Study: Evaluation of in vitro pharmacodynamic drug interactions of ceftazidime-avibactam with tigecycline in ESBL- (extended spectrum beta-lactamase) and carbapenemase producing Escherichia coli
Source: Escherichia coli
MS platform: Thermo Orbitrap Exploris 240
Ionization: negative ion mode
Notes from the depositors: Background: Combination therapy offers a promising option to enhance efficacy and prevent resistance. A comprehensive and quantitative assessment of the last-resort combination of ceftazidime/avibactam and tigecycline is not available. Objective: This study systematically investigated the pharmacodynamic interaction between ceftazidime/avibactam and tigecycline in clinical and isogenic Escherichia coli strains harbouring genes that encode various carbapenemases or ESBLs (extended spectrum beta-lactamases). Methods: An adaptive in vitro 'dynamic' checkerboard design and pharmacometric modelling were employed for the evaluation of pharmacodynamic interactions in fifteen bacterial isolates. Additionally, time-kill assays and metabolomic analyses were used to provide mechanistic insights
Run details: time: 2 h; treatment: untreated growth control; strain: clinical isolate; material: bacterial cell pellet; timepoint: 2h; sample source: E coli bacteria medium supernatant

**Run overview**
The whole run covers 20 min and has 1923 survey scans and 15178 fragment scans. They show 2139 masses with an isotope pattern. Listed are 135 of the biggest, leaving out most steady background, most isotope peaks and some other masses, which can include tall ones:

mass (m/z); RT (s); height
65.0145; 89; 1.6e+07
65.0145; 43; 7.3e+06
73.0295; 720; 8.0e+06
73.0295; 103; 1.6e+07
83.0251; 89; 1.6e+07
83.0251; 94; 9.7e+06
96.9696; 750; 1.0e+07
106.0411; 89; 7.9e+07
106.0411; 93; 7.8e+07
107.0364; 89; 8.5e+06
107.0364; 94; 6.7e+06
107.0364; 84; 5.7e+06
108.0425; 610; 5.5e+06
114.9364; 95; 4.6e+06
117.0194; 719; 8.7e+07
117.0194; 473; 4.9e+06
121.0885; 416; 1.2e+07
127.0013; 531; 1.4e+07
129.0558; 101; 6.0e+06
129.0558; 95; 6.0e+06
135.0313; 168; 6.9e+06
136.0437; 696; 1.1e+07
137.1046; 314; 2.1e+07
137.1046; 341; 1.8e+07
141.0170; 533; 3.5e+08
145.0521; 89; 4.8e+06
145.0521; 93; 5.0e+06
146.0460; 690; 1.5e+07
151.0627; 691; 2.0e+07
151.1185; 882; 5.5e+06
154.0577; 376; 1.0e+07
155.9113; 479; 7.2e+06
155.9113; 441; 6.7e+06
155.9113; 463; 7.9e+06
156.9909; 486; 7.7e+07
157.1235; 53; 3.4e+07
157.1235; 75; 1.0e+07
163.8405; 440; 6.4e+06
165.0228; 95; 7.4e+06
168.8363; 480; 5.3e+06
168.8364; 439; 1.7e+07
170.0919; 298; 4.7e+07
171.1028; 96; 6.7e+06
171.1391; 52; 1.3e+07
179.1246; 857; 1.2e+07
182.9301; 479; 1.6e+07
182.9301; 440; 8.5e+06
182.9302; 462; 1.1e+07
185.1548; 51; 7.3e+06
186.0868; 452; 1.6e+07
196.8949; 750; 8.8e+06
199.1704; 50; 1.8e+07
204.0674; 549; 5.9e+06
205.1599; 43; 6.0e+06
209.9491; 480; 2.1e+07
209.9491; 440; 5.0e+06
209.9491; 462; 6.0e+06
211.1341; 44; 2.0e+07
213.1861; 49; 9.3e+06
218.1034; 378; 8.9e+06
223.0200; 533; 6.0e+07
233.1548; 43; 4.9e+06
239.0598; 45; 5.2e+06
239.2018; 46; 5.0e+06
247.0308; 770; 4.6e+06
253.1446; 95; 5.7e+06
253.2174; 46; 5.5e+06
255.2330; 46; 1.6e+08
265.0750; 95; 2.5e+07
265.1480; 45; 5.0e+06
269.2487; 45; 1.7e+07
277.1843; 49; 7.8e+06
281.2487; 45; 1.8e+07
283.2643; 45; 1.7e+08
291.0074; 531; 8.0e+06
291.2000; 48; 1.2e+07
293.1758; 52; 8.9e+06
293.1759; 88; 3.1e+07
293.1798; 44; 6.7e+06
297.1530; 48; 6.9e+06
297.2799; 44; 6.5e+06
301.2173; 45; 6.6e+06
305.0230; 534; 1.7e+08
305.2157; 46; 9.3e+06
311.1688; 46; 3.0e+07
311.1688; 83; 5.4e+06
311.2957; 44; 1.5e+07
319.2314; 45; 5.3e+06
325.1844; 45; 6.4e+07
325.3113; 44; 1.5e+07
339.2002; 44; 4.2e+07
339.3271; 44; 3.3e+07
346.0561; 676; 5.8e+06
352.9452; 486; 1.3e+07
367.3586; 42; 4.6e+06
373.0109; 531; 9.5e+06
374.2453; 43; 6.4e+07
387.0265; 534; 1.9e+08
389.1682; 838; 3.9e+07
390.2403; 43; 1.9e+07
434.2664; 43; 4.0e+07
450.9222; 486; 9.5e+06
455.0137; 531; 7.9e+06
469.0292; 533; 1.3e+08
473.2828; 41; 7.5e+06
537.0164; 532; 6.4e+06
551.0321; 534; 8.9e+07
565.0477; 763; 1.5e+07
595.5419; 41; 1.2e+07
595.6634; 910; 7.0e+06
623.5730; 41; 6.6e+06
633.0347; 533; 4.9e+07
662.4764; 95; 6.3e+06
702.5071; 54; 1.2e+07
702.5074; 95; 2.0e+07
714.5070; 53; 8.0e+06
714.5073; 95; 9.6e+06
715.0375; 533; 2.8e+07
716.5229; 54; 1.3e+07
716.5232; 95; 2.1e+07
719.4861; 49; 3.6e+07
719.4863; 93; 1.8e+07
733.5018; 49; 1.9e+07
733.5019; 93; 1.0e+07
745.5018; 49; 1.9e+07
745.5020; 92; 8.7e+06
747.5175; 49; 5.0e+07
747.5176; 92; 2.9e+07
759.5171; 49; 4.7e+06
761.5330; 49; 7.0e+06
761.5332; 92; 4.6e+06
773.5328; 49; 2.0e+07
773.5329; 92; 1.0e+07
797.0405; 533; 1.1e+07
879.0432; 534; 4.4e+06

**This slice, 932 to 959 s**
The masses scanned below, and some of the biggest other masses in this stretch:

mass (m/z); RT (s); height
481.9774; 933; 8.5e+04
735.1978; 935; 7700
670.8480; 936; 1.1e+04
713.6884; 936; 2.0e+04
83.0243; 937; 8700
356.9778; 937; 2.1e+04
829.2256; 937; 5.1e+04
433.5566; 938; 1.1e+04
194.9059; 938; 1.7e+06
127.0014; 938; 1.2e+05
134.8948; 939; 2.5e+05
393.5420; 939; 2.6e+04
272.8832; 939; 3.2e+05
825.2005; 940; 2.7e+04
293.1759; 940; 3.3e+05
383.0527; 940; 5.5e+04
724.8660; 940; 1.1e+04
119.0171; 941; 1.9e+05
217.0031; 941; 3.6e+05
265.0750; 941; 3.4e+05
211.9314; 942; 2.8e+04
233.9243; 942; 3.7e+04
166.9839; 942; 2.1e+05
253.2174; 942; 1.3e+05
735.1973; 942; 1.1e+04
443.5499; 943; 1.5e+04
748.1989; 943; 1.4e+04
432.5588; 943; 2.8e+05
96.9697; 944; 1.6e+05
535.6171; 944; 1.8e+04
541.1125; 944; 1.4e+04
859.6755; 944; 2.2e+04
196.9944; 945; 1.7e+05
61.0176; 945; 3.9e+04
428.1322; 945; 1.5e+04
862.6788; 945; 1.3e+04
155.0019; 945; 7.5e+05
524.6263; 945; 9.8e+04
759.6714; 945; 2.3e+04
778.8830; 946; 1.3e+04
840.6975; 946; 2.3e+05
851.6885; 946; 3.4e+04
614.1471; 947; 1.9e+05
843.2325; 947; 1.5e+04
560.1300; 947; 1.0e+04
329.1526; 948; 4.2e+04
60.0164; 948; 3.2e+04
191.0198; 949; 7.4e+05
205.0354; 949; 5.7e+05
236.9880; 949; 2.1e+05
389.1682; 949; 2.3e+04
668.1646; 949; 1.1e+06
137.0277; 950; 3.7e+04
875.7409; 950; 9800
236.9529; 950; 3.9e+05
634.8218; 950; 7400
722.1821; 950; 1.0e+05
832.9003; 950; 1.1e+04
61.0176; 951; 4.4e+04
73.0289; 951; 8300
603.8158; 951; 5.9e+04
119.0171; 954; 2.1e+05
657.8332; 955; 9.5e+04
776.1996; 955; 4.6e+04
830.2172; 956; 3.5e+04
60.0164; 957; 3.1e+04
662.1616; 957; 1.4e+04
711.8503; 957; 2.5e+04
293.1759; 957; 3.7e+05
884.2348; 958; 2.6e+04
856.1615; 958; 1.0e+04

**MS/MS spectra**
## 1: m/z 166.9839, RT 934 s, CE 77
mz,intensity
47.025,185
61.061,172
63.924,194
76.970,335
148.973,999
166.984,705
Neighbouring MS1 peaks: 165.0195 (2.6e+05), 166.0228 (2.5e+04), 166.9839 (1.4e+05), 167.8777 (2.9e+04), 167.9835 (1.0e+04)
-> Likely inorganic or metal-containing ion. (p = 0.65)

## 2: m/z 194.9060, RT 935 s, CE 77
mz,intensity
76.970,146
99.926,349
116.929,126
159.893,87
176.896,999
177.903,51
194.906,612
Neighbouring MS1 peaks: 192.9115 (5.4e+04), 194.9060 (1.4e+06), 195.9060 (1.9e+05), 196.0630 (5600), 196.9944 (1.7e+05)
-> Likely inorganic or metal-containing ion. (p = 0.80)

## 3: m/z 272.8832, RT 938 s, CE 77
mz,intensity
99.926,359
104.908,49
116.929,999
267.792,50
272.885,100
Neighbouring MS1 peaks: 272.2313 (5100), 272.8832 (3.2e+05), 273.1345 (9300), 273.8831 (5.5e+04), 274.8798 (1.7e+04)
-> Likely inorganic or metal-containing ion. (p = 0.65)

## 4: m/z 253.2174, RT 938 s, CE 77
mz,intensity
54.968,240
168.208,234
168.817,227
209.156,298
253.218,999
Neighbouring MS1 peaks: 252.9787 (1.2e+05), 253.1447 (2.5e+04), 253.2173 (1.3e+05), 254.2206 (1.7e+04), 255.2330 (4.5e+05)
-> Likely formula C16H30O2 ([M-H]-, ion C16H29O2-). The spectrum may be mixed.

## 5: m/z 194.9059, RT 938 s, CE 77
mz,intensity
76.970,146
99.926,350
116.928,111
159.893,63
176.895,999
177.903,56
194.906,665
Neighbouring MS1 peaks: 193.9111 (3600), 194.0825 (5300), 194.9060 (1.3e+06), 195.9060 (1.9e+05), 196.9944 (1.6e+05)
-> Likely inorganic or metal-containing ion. (p = 0.80)

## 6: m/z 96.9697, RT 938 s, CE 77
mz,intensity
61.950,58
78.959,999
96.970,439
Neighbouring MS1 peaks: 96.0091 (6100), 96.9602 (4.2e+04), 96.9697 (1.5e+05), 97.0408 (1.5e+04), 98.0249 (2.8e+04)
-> Ion formula probably CH2ClO3-. This scan alone may not settle the call. (p = 0.87).
Structure candidates for CH3ClO3 [M-H]-, most likely first:
- chloromethanetriol, OC(O)(O)Cl (0.21)
- none of these (0.79)
Fragment ions:
- 96.970: CH2ClO3- precursor
- 78.959: CClO2- (loss of H2O)

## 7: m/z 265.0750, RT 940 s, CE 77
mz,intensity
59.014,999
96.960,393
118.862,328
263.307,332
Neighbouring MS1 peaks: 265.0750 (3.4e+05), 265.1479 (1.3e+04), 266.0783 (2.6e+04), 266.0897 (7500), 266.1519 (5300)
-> Ion formula probably C10H17O6S-. (p = 0.71).
Fragment ions:
- 96.960: HO4S-
- 59.014: C2H3O2-

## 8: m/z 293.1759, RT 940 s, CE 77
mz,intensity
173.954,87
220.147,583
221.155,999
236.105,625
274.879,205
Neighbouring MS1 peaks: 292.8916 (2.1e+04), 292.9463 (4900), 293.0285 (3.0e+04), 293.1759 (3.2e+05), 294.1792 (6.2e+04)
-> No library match. Formula candidates: C17H25O4-, score 0.87.

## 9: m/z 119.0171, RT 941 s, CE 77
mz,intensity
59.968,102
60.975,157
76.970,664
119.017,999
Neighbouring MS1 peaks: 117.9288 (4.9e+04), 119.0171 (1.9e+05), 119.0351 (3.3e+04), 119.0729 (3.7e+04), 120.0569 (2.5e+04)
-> Ion formula probably C4H7O2S-. (p = 0.51). Class: Sulfonyls.
Fragment ions:
- 119.017: C4H7O2S- precursor
- 76.970: CHO2S- (loss of C3H6)
- 60.975: CHOS- (loss of C3H6O)

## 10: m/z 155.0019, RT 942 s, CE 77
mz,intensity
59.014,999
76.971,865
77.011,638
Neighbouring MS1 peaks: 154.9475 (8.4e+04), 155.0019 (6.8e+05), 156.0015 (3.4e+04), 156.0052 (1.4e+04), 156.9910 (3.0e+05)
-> Ion formula probably C3H7O5S-. (p = 0.86).
Structure candidates for C3H8O5S [M-H]-, most likely first:
- methyl 1,2-dihydroxyethanesulfonate, COS(=O)(=O)C(O)CO (0.07)
- methyl 2,2-dihydroxyethanesulfonate, COS(=O)(=O)CC(O)O (0.04)
- none of these (0.89)
Fragment ions:
- 76.971: CHO2S- (loss of C2H6O3)
- 59.014: C2H3O2- (loss of CH4O3S)

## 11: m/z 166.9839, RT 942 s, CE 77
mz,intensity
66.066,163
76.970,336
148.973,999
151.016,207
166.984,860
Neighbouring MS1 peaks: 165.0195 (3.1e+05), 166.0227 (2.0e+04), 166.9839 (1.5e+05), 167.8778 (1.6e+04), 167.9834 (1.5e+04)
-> Ion formula probably C4H7O3S2-. This scan alone may not settle the call. (p = 0.86).
Structure candidates for C4H8O3S2 [M-H]-, most likely first:
- 2,3-bis(sulfanyl)oxolane-2,4-diol, OC1COC(O)(S)C1S (0.06)
- CSS(=O)(=O)C=CCO (in silico) (0.04)
- none of these (0.90)
Fragment ions:
- 166.984: C4H7O3S2- precursor
- 148.973: C4H5O2S2- (loss of H2O)
- 76.970: CHO2S- (loss of C3H6OS)

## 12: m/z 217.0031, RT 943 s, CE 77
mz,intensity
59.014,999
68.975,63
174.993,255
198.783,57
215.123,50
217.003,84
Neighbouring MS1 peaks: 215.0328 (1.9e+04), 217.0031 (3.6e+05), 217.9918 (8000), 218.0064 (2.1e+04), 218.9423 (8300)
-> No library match. Formula candidates: C4H11O6P2-, score 0.17. Neutral losses: C2H2O to 174.993.

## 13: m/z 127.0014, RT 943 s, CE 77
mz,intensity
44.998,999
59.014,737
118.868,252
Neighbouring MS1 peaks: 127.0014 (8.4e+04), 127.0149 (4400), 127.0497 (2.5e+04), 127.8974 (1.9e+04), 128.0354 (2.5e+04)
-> Reads as salt cluster ion (C3H4O4Na-). This scan alone may not settle the call. (p = 0.94)

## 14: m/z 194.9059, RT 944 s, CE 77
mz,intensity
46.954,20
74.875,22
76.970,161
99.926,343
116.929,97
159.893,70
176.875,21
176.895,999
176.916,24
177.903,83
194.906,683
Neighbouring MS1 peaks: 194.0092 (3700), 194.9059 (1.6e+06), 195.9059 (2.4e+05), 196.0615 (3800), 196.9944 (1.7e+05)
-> Likely inorganic or metal-containing ion. (p = 0.80)

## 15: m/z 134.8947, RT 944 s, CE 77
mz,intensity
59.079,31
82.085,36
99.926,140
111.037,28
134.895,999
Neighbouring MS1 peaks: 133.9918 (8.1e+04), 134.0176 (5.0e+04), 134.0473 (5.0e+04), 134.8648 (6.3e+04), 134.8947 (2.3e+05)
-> Likely inorganic or metal-containing ion. This scan alone may not settle the call. (p = 0.78)

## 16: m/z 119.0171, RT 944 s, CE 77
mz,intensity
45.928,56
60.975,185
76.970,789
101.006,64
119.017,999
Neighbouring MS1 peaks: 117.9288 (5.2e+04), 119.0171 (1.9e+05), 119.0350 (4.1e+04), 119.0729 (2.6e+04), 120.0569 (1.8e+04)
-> Ion formula probably C4H7O2S-. (p = 0.51). Class: Sulfonyls.
Fragment ions:
- 119.017: C4H7O2S- precursor
- 101.006: C4H5OS- (loss of H2O)
- 76.970: CHO2S- (loss of C3H6)
- 60.975: CHOS- (loss of C3H6O)

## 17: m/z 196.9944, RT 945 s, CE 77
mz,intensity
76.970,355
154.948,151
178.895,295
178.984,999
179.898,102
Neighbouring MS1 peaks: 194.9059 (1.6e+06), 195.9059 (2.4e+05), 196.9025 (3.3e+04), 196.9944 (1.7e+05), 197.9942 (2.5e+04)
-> Likely inorganic or metal-containing ion. (p = 0.80)

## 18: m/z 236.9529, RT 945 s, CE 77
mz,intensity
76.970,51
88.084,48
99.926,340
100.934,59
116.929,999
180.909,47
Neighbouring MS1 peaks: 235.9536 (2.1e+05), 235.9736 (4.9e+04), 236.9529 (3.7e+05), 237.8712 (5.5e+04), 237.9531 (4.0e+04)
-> Likely inorganic or metal-containing ion. This scan alone may not settle the call. (p = 0.78)

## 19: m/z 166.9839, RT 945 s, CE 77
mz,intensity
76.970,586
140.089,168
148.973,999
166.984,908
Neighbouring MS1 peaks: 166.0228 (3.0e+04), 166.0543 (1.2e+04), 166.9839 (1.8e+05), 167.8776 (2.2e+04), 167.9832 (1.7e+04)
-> Ion formula probably C4H7O3S2-. This scan alone may not settle the call. (p = 0.86).
Structure candidates for C4H8O3S2 [M-H]-, most likely first:
- 2,3-bis(sulfanyl)oxolane-2,4-diol, OC1COC(O)(S)C1S (0.06)
- CSS(=O)(=O)C=CCO (in silico) (0.04)
- none of these (0.90)
Fragment ions:
- 166.984: C4H7O3S2- precursor
- 148.973: C4H5O2S2- (loss of H2O)
- 76.970: CHO2S- (loss of C3H6OS)

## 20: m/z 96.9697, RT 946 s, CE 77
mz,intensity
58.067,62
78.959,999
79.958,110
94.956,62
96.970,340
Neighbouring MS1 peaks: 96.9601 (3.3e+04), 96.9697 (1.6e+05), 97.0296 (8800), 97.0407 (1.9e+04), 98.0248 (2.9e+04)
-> Ion formula probably CH2ClO3-. This scan alone may not settle the call. (p = 0.90).
Structure candidates for CH3ClO3 [M-H]-, most likely first:
- chloromethanetriol, OC(O)(O)Cl (0.22)
- none of these (0.78)
Fragment ions:
- 96.970: CH2ClO3- precursor
- 78.959: CClO2- (loss of H2O)

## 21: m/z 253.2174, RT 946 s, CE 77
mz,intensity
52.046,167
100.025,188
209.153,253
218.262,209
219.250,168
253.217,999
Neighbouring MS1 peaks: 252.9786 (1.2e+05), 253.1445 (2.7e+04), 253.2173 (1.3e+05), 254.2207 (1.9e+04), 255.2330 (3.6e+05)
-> Likely formula C16H30O2 ([M-H]-, ion C16H29O2-). The spectrum may be mixed.

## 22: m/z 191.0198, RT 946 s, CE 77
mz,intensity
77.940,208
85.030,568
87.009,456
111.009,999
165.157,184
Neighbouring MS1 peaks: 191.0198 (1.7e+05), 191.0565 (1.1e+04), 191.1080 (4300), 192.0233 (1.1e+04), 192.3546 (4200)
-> Tentatively Citric acid, O=C(O)CC(O)(CC(=O)O)C(=O)O or a related isomer (C6H8O7, [M-H]-). (p = 0.63).
Structure candidates for C6H8O7 [M-H]-, most likely first:
- Citric acid, O=C(O)CC(O)(CC(=O)O)C(=O)O (0.48)
- 2-(dioxiran-3-ylmethyl)-2-hydroxybutanedioic acid, O=C(O)CC(O)(CC1OO1)C(=O)O (0.10)
- Glucaro-1,4-lactone, O=C1OC(C(O)C(=O)O)C(O)C1O (0.03)
- none of these (0.39)
Fragment ions:
- 111.009: C5H3O3- (loss of CH4O4)
- 87.009: C3H3O3-
- 85.030: C4H5O2-

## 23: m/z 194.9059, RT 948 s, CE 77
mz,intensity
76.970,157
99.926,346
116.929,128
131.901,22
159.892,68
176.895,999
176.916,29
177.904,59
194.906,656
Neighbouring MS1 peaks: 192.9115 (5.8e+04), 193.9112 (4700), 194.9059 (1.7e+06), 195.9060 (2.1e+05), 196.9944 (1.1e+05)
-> Likely inorganic or metal-containing ion. (p = 0.80)

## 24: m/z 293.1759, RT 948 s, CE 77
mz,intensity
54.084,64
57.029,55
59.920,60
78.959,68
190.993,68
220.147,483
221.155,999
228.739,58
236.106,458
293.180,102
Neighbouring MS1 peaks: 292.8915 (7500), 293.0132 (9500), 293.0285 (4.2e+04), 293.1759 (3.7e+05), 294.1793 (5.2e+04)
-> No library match. Formula candidates: C17H25O4-, score 0.89.

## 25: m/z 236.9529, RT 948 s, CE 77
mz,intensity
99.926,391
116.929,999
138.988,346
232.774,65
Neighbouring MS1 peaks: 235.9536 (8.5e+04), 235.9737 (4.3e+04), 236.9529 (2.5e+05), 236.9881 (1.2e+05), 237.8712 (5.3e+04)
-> Likely inorganic or metal-containing ion. (p = 0.80)

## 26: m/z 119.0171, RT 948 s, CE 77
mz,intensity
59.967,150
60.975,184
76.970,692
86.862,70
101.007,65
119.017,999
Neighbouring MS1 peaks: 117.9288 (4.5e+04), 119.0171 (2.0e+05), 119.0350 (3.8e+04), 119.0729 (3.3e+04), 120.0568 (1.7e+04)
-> Ion formula probably C4H7O2S-. (p = 0.51). Class: Sulfonyls.
Fragment ions:
- 119.017: C4H7O2S- precursor
- 101.007: C4H5OS- (loss of H2O)
- 76.970: CHO2S- (loss of C3H6)
- 60.975: CHOS- (loss of C3H6O)

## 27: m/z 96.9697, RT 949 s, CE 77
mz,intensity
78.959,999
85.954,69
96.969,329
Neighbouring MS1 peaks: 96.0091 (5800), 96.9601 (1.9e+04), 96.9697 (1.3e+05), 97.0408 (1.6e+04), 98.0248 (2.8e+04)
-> Ion formula probably CH2ClO3-. This scan alone may not settle the call. (p = 0.88).
Structure candidates for CH3ClO3 [M-H]-, most likely first:
- chloromethanetriol, OC(O)(O)Cl (0.22)
- none of these (0.78)
Fragment ions:
- 78.959: CClO2- (loss of H2O)

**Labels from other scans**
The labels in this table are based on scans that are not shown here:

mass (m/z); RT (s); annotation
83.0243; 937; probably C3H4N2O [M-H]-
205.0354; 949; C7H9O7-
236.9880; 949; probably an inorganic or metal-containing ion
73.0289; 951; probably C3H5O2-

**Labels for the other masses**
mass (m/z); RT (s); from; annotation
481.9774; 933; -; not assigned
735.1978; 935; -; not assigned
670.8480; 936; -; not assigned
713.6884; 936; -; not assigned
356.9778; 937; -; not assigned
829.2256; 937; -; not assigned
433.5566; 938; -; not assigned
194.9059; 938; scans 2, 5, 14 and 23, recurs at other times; probably an inorganic or metal-containing ion (perhaps background, or a peak's tail)
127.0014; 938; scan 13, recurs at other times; probably a salt cluster ion (perhaps background, or a peak's tail)
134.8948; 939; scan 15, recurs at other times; probably an inorganic or metal-containing ion (perhaps background, or a peak's tail)
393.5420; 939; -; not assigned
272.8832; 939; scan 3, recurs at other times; probably an inorganic or metal-containing ion (perhaps background, or a peak's tail)
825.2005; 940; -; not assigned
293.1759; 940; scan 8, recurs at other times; not assigned (perhaps background, or a peak's tail)
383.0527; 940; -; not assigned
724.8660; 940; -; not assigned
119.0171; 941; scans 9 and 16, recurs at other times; tentatively C4H7O2S- (perhaps background, or a peak's tail)
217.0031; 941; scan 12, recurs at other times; not assigned (perhaps background, or a peak's tail)
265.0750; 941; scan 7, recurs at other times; tentatively C10H17O6S- (perhaps background, or a peak's tail)
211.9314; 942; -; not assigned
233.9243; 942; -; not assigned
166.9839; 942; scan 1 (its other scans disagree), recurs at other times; probably an inorganic or metal-containing ion (perhaps background, or a peak's tail)
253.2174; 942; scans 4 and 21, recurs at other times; probably C16H30O2 [M-H]- (the spectrum may be mixed) (perhaps background, or a peak's tail)
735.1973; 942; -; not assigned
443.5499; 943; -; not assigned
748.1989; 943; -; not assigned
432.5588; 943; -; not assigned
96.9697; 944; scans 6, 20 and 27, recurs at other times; tentatively CH2ClO3- (perhaps background, or a peak's tail)
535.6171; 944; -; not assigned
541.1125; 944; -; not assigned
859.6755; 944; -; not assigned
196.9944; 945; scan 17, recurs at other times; probably an inorganic or metal-containing ion (perhaps background, or a peak's tail)
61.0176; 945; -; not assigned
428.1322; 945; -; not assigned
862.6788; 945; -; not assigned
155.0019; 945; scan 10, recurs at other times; tentatively C3H7O5S- (perhaps background, or a peak's tail)
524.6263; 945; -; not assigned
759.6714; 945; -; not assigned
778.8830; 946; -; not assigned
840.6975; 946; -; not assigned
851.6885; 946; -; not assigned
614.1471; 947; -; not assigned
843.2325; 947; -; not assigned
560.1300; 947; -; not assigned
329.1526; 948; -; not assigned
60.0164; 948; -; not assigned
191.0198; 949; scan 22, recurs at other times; tentatively Citric acid or an isomer, C6H8O7 [M-H]- (perhaps background, or a peak's tail)
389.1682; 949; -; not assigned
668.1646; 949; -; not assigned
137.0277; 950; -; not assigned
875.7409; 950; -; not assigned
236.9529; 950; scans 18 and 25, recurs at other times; probably an inorganic or metal-containing ion (perhaps background, or a peak's tail)
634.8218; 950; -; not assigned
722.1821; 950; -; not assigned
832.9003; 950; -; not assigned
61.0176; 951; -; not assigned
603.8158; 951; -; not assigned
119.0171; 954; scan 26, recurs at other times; tentatively C4H7O2S- (perhaps background, or a peak's tail)
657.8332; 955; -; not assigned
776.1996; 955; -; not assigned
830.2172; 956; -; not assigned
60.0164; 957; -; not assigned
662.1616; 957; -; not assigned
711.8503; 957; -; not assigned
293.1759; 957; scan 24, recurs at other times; not assigned (perhaps background, or a peak's tail)
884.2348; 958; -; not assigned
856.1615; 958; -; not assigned